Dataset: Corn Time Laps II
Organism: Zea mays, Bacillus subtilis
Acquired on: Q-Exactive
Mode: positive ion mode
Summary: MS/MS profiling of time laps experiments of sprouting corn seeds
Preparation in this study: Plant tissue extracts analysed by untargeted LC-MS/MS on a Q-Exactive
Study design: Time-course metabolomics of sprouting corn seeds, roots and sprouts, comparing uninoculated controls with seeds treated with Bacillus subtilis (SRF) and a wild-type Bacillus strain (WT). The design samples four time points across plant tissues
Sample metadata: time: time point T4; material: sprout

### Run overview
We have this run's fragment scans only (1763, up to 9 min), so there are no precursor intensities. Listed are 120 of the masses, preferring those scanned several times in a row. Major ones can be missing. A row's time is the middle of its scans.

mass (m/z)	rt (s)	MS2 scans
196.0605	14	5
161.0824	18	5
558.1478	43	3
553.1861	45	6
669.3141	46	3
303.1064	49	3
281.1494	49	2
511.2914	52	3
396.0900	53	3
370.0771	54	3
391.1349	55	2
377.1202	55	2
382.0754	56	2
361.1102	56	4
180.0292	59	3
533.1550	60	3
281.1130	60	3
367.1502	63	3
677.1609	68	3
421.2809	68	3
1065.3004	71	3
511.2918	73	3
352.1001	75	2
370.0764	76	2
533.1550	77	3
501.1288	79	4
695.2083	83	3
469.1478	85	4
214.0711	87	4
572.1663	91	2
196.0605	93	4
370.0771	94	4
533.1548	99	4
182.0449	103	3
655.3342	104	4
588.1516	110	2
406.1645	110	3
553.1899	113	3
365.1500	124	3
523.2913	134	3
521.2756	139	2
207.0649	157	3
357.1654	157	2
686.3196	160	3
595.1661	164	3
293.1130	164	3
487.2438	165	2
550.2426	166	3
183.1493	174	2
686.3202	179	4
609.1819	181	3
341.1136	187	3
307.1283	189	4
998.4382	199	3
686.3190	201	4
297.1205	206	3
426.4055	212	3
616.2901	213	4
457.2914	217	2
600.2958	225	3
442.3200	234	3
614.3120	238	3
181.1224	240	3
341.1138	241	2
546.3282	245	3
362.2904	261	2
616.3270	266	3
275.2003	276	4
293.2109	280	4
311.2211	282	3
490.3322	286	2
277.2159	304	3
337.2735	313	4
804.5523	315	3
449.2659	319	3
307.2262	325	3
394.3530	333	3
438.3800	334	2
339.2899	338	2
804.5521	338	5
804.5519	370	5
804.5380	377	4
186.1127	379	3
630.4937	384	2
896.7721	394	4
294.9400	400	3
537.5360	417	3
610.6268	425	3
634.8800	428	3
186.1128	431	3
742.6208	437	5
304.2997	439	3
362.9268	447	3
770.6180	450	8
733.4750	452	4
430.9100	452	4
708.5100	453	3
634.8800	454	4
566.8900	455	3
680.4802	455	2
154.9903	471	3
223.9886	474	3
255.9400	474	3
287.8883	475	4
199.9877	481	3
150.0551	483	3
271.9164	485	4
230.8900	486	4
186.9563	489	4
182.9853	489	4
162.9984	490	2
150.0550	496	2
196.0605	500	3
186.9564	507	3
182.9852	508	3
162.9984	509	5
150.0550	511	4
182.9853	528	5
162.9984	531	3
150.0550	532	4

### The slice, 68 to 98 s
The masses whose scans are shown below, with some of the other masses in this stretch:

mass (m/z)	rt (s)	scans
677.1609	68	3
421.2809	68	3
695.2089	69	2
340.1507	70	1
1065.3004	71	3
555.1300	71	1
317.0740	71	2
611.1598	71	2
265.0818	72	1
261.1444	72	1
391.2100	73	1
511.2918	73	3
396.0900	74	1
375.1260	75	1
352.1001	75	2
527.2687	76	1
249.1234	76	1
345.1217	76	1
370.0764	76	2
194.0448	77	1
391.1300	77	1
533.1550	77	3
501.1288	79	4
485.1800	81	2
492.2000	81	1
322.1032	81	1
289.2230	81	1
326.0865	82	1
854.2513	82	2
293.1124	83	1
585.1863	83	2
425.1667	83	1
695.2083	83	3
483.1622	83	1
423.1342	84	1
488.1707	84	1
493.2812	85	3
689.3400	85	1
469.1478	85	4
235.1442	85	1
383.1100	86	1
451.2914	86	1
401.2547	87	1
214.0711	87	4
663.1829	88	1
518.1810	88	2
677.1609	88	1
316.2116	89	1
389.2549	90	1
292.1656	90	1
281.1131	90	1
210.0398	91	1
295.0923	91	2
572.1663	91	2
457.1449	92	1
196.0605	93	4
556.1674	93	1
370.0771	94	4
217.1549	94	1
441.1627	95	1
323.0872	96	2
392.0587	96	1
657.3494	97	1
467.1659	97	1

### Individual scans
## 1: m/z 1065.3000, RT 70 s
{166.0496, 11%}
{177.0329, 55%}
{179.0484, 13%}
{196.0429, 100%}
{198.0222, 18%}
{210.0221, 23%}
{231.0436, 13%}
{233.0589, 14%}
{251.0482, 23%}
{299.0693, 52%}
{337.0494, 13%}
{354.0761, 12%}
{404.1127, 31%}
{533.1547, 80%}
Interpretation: Best ion formula, uncertain: C40H57N8O22S2+. Another ion of the same compound would help confirm this. (p = 0.70)

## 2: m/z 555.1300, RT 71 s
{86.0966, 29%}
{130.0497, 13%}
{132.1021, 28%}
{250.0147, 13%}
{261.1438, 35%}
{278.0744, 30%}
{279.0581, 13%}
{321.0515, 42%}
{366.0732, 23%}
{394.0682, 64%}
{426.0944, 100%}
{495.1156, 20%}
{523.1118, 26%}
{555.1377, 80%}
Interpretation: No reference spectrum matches. No confident formula. Low-mass fragments fit 132.1021 C6H14NO2+, 130.0497 C5H8NO3+, 86.0966 C5H12N+. Commonly read as 86.0966 (leucine or isoleucine immonium), though other structures fit.

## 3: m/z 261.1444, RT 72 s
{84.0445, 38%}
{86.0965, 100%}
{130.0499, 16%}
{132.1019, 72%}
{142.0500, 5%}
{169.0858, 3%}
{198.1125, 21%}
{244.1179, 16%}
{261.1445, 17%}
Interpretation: gamma-Glutamylleucine, C11H20N2O5, [M+H]+, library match (level 2). SMILES CC(C)CC(NC(=O)CCC(N)C(=O)O)C(=O)O Regioisomers cannot be ruled out by MS2. Class: Organic acids and derivatives > Carboxylic acids and derivatives.
Peaks: 261.1445: C11H21N2O5+ (precursor) | 244.1179: C11H18NO5+ loss of NH3 | 198.1125: C10H16NO3+ loss of CH5NO2 | 169.0858: C9H13O3+ loss of C2H8N2O2 | 142.0500: C6H8NO3+ | 132.1019: C6H14NO2+ | 130.0499: C5H8NO3+ | 86.0965: C5H12N+ | 84.0445: C4H6NO+

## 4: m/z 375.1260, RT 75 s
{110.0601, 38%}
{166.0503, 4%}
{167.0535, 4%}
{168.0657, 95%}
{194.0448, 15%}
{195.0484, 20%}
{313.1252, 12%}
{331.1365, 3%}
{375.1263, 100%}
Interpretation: Best ion formula, uncertain: C14H24NaO10+. This spectrum alone may not be enough to confirm it. Much of the strong signal is not assigned to this ion.

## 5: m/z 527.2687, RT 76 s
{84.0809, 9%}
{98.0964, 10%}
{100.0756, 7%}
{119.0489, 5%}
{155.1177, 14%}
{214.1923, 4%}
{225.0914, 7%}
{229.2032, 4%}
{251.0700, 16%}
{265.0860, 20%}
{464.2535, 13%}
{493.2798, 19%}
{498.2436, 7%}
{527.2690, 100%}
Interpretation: Best ion formula, uncertain: C22H40N4NaO9+. Another ion of the same compound would help confirm this. (p = 0.82).
Peaks: 527.2690: C22H40N4NaO9+ (precursor) | 498.2436: C21H37N3NaO9+ loss of CH3N | 265.0860: C17H13O3+ | 251.0700: C16H11O3+ | 229.2032: C11H25N4O+ | 225.0914: C15H13O2+ | 214.1923: C11H24N3O+ | 155.1177: C8H15N2O+ | 119.0489: C8H7O+ | 100.0756: C5H10NO+ | 98.0964: C6H12N+ | 84.0809: C5H10N+

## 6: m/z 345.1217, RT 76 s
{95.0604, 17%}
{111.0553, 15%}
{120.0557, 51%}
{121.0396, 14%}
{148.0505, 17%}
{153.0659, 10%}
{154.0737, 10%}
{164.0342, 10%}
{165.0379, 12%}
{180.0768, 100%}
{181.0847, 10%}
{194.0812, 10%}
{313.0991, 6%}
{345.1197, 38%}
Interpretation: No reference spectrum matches. No confident formula. Low-mass fragments fit 153.0659 C7H9N2O2+, 120.0557 C6H6N3+, 111.0553 C5H7N2O+, 95.0604 C5H7N2+.

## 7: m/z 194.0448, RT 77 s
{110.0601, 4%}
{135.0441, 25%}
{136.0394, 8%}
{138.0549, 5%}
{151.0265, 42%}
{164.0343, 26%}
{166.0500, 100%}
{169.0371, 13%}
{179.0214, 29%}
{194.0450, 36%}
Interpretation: Composition C9H8NO4+; not identified further. (p = 1.00).
Peaks: 194.0450: C9H8NO4+ (precursor) | 179.0214: C8H5NO4+• | 169.0371: C7H7NO4+• | 166.0500: C8H8NO3+ loss of CO | 164.0343: C8H6NO3+ loss of CH2O | 151.0265: C7H5NO3+• | 138.0549: C7H8NO2+ loss of C2O2 | 136.0394: C7H6NO2+ loss of C2H2O2 | 135.0441: C8H7O2+ loss of CHNO2 | 110.0601: C6H8NO+ loss of C3O3

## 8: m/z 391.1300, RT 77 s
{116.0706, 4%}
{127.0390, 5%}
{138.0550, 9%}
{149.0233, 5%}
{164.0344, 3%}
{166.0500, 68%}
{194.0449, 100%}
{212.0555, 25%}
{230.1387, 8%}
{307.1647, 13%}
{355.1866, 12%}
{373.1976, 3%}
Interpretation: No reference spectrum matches. No confident formula. Low-mass fragments fit 138.0550 C7H8NO2+, 127.0390 C6H7O3+.

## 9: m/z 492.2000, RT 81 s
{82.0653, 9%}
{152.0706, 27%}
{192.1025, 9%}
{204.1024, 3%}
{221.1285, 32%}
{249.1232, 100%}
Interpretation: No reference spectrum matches. No confident formula. Low-mass fragments fit 152.0706 C8H10NO2+, 82.0653 C5H8N+.

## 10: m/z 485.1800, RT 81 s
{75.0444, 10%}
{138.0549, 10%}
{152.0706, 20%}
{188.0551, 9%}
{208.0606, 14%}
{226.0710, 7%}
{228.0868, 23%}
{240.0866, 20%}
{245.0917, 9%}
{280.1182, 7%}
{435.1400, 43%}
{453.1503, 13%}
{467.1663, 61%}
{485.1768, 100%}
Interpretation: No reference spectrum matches. No confident formula. Low-mass fragments fit 152.0706 C8H10NO2+, 75.0444 C3H7O2+.

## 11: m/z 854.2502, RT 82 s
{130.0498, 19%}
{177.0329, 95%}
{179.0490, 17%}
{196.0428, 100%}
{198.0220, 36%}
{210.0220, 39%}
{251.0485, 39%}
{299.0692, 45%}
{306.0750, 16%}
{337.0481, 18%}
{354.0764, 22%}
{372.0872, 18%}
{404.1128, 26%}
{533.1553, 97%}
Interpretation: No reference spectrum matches. No confident formula. Low-mass fragments fit 130.0498 C5H8NO3+.

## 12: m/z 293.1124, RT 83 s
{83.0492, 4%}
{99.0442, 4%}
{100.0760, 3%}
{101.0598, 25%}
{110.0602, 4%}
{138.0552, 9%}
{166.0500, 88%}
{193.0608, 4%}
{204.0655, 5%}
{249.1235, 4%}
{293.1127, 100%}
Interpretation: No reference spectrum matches. Tentative formulas, best first: C14H17N2O5+, score 0.77. If right, neutral C14H16N2O5, [M+H]+. Under C14H17N2O5+: peaks explained: 204.0655 C11H10NO3+, 193.0608 C9H9N2O3+, 166.0500 C8H8NO3+, 138.0552 C7H8NO2+, 110.0602 C6H8NO+, 101.0598 C5H9O2+, 99.0442 C5H7O2+, 83.0492 C5H7O+.

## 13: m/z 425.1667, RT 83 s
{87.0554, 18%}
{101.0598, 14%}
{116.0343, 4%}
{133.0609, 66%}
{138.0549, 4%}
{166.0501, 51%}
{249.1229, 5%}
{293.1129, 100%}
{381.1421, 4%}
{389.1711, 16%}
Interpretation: C18H25N4O8+; most likely C18H24N4O8 as [M+H]+. No structure assigned. (p = 0.79).
Peaks: 293.1129: C14H17N2O5+ | 249.1229: C13H17N2O3+ | 166.0501: C8H8NO3+ | 138.0549: C7H8NO2+ | 133.0609: C4H9N2O3+ | 101.0598: C5H9O2+ | 87.0554: C3H7N2O+
Candidates for C18H24N4O8 [M+H]+, with the chance of each: Glu-Tyr-Asn, NC(=O)CC(NC(=O)C(Cc1ccc(O)cc1)NC(=O)C(N)CCC(=O)O)C(=O)O 10% | Tyr-Glu-Asn, NC(=O)CC(NC(=O)C(CCC(=O)O)NC(=O)C(N)Cc1ccc(O)cc1)C(=O)O 8% | NC(=O)CC(NC(=O)CCC(N)C(=O)NC(Cc1ccc(O)cc1)C(=O)O)C(=O)O (in silico) 4% | none of these 78%

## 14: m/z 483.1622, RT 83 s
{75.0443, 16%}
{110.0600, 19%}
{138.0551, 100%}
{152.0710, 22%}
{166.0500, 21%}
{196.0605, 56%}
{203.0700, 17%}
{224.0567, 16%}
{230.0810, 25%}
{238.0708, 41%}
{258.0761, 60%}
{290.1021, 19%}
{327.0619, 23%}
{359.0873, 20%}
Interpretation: Best ion formula, uncertain: C21H27N2O11+. (p = 0.62).
Peaks: 290.1021: C15H16NO5+ | 258.0761: C14H12NO4+ | 238.0708: C11H12NO5+ | 230.0810: C13H12NO3+ | 203.0700: C12H11O3+ | 196.0605: C9H10NO4+ | 166.0500: C8H8NO3+ | 152.0710: C8H10NO2+ | 138.0551: C7H8NO2+ | 110.0600: C6H8NO+ | 75.0443: C3H7O2+

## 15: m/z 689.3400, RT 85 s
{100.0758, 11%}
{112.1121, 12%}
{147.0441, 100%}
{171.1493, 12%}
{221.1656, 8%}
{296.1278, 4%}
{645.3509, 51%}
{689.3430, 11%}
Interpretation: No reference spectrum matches. No confident formula. Mass differences fit CO2 to 645.3509. Low-mass fragments fit 171.1493 C9H19N2O+, 112.1121 C7H14N+, 100.0758 C5H10NO+.

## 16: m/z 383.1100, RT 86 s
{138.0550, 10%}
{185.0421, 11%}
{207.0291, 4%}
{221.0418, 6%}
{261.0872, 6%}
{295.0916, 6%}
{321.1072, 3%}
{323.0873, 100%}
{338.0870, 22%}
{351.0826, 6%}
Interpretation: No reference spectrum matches. Tentative formulas, best first: C17H23N2O4S2+, score 0.10. Low-mass fragments fit 138.0550 C7H8NO2+.

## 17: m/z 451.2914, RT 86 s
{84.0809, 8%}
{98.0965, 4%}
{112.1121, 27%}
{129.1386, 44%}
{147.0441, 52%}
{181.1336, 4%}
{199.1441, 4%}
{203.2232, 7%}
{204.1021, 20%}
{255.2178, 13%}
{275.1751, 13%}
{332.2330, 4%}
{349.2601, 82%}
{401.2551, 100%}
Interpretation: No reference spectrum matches. Tentative formulas, best first: C23H39N4O5+, score 0.54. If right, neutral C23H38N4O5, [M+H]+. Under C23H39N4O5+: assigned ions: 401.2551 C22H33N4O3+, 349.2601 C19H33N4O2+, 275.1751 C16H23N2O2+, 255.2178 C13H27N4O+, 204.1021 C12H14NO2+, 203.2232 C10H27N4+, 199.1441 C10H19N2O2+, 147.0441 C9H7O2+, 129.1386 C7H17N2+, 112.1121 C7H14N+, 84.0809 C5H10N+.

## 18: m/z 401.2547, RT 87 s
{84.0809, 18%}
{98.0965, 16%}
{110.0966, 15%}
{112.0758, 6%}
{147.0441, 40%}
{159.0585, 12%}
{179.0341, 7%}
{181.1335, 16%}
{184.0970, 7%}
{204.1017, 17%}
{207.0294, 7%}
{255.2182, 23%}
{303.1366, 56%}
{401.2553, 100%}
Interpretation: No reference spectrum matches. Tentative formulas, best first: C22H33N4O3+, score 0.83. If right, neutral C22H32N4O3, [M+H]+. Under C22H33N4O3+: assigned product ions: 255.2182 C13H27N4O+, 204.1017 C12H14NO2+, 184.0970 C9H14NO3+, 181.1335 C10H17N2O+, 147.0441 C9H7O2+, 112.0758 C6H10NO+, 110.0966 C7H12N+, 98.0965 C6H12N+, 84.0809 C5H10N+.

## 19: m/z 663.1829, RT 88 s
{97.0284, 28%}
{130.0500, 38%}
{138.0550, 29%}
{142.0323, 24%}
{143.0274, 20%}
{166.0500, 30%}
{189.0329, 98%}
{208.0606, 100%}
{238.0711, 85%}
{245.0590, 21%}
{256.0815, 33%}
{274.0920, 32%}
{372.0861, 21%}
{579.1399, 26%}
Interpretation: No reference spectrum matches. No confident formula. Low-mass fragments fit 138.0550 C7H8NO2+, 130.0500 C5H8NO3+, 97.0284 C5H5O2+.

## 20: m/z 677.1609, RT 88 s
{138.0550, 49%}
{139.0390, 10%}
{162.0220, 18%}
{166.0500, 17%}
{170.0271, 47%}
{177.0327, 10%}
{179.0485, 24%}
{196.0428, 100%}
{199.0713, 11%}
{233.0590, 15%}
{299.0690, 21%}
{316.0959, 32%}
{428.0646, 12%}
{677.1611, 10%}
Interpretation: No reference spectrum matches. No confident formula. Low-mass fragments fit 139.0390 C7H7O3+, 138.0550 C7H8NO2+.

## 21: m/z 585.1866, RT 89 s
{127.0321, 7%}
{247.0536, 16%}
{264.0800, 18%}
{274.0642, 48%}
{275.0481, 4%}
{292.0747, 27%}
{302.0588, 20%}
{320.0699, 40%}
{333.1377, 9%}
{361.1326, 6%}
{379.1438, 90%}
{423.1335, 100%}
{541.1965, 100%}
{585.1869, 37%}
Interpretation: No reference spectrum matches. Tentative formulas, best first: C32H29N2O9+, score 0.11. Mass differences fit CO2 to 541.1965, C6H10O5 to 423.1335.

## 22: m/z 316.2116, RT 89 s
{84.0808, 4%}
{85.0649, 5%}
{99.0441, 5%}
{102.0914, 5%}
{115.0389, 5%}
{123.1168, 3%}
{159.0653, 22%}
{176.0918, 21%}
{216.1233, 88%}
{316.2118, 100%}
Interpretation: Tentatively COC(=O)CCC(=O)OCCN1C(C)(C)CC(O)CC1(C)C (C16H29NO5, [M+H]+). (p = 0.66).
Peaks: 316.2118: C16H30NO5+ (precursor) | 216.1233: C10H18NO4+ | 176.0918: C7H14NO4+ | 159.0653: C7H11O4+ | 115.0389: C5H7O3+ | 102.0914: C5H12NO+ | 99.0441: C5H7O2+ | 85.0649: C5H9O+ | 84.0808: C5H10N+
Candidates for C16H29NO5 [M+H]+, with the chance of each: COC(=O)CCC(=O)OCCN1C(C)(C)CC(O)CC1(C)C 66% | C=C(CC(=O)OC)OOCCN1C(C)(C)CC(O)CC1(C)C 6% | COC(=O)CCC(=O)OCCN1C(C)(C)CCC(O)C1(C)C 3% | none of these 25%

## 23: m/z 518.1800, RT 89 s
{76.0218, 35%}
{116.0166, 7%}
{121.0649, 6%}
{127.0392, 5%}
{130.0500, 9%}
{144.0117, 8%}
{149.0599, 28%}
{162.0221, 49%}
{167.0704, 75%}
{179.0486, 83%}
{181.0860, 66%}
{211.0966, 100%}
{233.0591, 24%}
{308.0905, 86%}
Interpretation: C21H32N3O10S+; most likely C21H31N3O10S as [M+H]+. No structure assigned. (p = 0.88).
Peaks: 211.0966: C11H15O4+ | 181.0860: C10H13O3+ | 167.0704: C9H11O3+ | 162.0221: C5H8NO3S+ | 149.0599: C9H9O2+ | 144.0117: C5H6NO2S+ | 130.0500: C5H8NO3+ | 127.0392: C6H7O3+ | 121.0649: C8H9O+ | 116.0166: C4H6NOS+ | 76.0218: C2H6NS+
Candidates for C21H31N3O10S [M+H]+, with the chance of each: COc1cc(C(CCO)SCC(NC(=O)CCC(N)C(=O)O)C(=O)NCC(=O)O)cc(OC)c1O (in silico) 22% | none of these 78%

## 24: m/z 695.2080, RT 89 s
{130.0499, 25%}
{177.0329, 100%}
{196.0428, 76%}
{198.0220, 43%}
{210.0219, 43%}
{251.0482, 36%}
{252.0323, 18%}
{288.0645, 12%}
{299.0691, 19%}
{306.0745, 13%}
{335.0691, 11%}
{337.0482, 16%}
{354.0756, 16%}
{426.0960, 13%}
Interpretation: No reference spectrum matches. No confident formula. Low-mass fragments fit 130.0499 C5H8NO3+.

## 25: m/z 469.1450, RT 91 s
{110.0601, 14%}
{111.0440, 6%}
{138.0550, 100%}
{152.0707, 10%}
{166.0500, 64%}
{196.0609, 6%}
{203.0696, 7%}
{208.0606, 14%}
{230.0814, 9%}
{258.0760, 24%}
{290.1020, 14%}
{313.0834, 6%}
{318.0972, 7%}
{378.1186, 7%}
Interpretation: Reads as metal adduct ion. (p = 0.52)

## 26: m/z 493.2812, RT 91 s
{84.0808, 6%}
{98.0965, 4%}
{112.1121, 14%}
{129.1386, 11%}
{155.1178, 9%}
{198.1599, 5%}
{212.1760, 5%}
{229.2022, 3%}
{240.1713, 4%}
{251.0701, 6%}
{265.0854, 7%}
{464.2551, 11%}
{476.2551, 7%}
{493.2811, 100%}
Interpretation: Tentatively O=C1C2c3cc(ccc3OC2c2ccc(O)cc2)C2CC(O)=NCCCN1CCCCNCCCN2 or a related isomer (C28H36N4O4, [M+H]+). (p = 0.52). Class: 2-arylbenzofuran flavonoids.
Peaks: 493.2811: C28H37N4O4+ (precursor) | 476.2551: C28H34N3O4+ loss of NH3 | 464.2551: C27H34N3O4+ loss of CH3N | 265.0854: C17H13O3+ | 251.0701: C16H11O3+ | 240.1713: C12H22N3O2+ | 229.2022: C11H25N4O+ | 212.1760: C11H22N3O+ | 198.1599: C10H20N3O+ | 155.1178: C8H15N2O+ | 129.1386: C7H17N2+ | 112.1121: C7H14N+ | 98.0965: C6H12N+ | 84.0808: C5H10N+
Candidates for C28H36N4O4 [M+H]+, with the chance of each: O=C1C2c3cc(ccc3OC2c2ccc(O)cc2)C2CC(O)=NCCCN1CCCCNCCCN2 42% | O=C1CC2NCCCNCCCCN(CCCN1)C(=O)C1c3c(cccc32)OC1c1ccc(O)cc1 13% | O=C1CC2NCCCNCCCCN(CCCN1)C(=O)C=Cc1ccc(O)c(c1)Oc1ccc2cc1 6% | none of these 39%

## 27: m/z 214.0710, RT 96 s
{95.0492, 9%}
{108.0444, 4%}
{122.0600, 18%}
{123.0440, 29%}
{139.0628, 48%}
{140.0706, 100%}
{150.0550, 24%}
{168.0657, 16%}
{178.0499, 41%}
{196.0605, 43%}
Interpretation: C9H12NO5+; most likely C9H11NO5 as [M+H]+. No structure assigned. (p = 1.00).
Peaks: 196.0605: C9H10NO4+ loss of H2O | 178.0499: C9H8NO3+ loss of 2 H2O | 168.0657: C8H10NO3+ loss of CH2O2 | 150.0550: C8H8NO2+ loss of CH2O2 + H2O | 140.0706: C7H10NO2+ loss of C2H2O3 | 139.0628: C7H9NO2+• | 123.0440: C7H7O2+ loss of C2H5NO3 | 122.0600: C7H8NO+ loss of C2H4O4 | 95.0492: C6H7O+

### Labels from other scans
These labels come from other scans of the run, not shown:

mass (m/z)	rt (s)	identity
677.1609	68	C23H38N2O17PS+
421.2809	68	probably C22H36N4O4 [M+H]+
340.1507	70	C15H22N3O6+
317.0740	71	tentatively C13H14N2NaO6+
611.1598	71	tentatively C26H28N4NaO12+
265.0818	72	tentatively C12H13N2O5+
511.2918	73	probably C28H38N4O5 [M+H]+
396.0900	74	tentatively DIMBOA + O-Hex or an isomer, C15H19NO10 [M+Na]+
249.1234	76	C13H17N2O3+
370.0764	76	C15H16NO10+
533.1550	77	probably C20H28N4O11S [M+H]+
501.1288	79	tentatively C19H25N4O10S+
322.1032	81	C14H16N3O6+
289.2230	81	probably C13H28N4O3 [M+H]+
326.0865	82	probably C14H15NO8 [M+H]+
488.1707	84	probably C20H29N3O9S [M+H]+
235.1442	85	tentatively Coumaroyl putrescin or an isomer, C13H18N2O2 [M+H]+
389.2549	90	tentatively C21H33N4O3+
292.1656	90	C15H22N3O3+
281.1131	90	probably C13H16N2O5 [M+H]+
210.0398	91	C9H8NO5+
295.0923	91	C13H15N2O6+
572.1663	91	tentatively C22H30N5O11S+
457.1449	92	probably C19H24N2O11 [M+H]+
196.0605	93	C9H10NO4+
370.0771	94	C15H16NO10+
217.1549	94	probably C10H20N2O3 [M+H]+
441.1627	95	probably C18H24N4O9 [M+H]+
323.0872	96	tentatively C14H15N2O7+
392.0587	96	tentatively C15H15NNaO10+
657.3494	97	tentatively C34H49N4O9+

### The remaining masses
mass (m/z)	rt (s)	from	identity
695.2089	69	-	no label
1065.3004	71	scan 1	tentatively C40H57N8O22S2+
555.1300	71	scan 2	no label
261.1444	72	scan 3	putatively gamma-Glutamylleucine or an isomer, C11H20N2O5 [M+H]+
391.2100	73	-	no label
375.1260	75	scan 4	tentatively C14H24NaO10+ (the spectrum may be mixed)
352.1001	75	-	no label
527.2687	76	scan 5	tentatively C22H40N4NaO9+
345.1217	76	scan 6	no label
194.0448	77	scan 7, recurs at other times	C9H8NO4+ (perhaps background, or a peak's tail)
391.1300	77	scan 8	no label
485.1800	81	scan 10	no label
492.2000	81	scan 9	no label
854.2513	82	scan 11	no label
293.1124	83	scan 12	no label
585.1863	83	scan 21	no label
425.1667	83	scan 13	probably C18H24N4O8 [M+H]+
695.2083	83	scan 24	no label
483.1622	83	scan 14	tentatively C21H27N2O11+
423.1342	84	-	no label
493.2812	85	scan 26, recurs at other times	tentatively O=C1C2c3cc(ccc3OC2c2ccc(O)cc2)C2CC(O)=NCCCN1CCCCNCCCN2 or an isomer, C28H36N4O4 [M+H]+ (perhaps background, or a peak's tail)
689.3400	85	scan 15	no label
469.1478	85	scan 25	probably a metal adduct ion
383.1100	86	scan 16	no label
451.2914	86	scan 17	no label
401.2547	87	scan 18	no label
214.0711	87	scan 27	probably C9H11NO5 [M+H]+
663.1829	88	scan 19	no label
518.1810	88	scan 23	probably C21H31N3O10S [M+H]+
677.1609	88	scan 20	no label
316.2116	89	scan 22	tentatively COC(=O)CCC(=O)OCCN1C(C)(C)CC(O)CC1(C)C, C16H29NO5 [M+H]+, usually a lab contaminant
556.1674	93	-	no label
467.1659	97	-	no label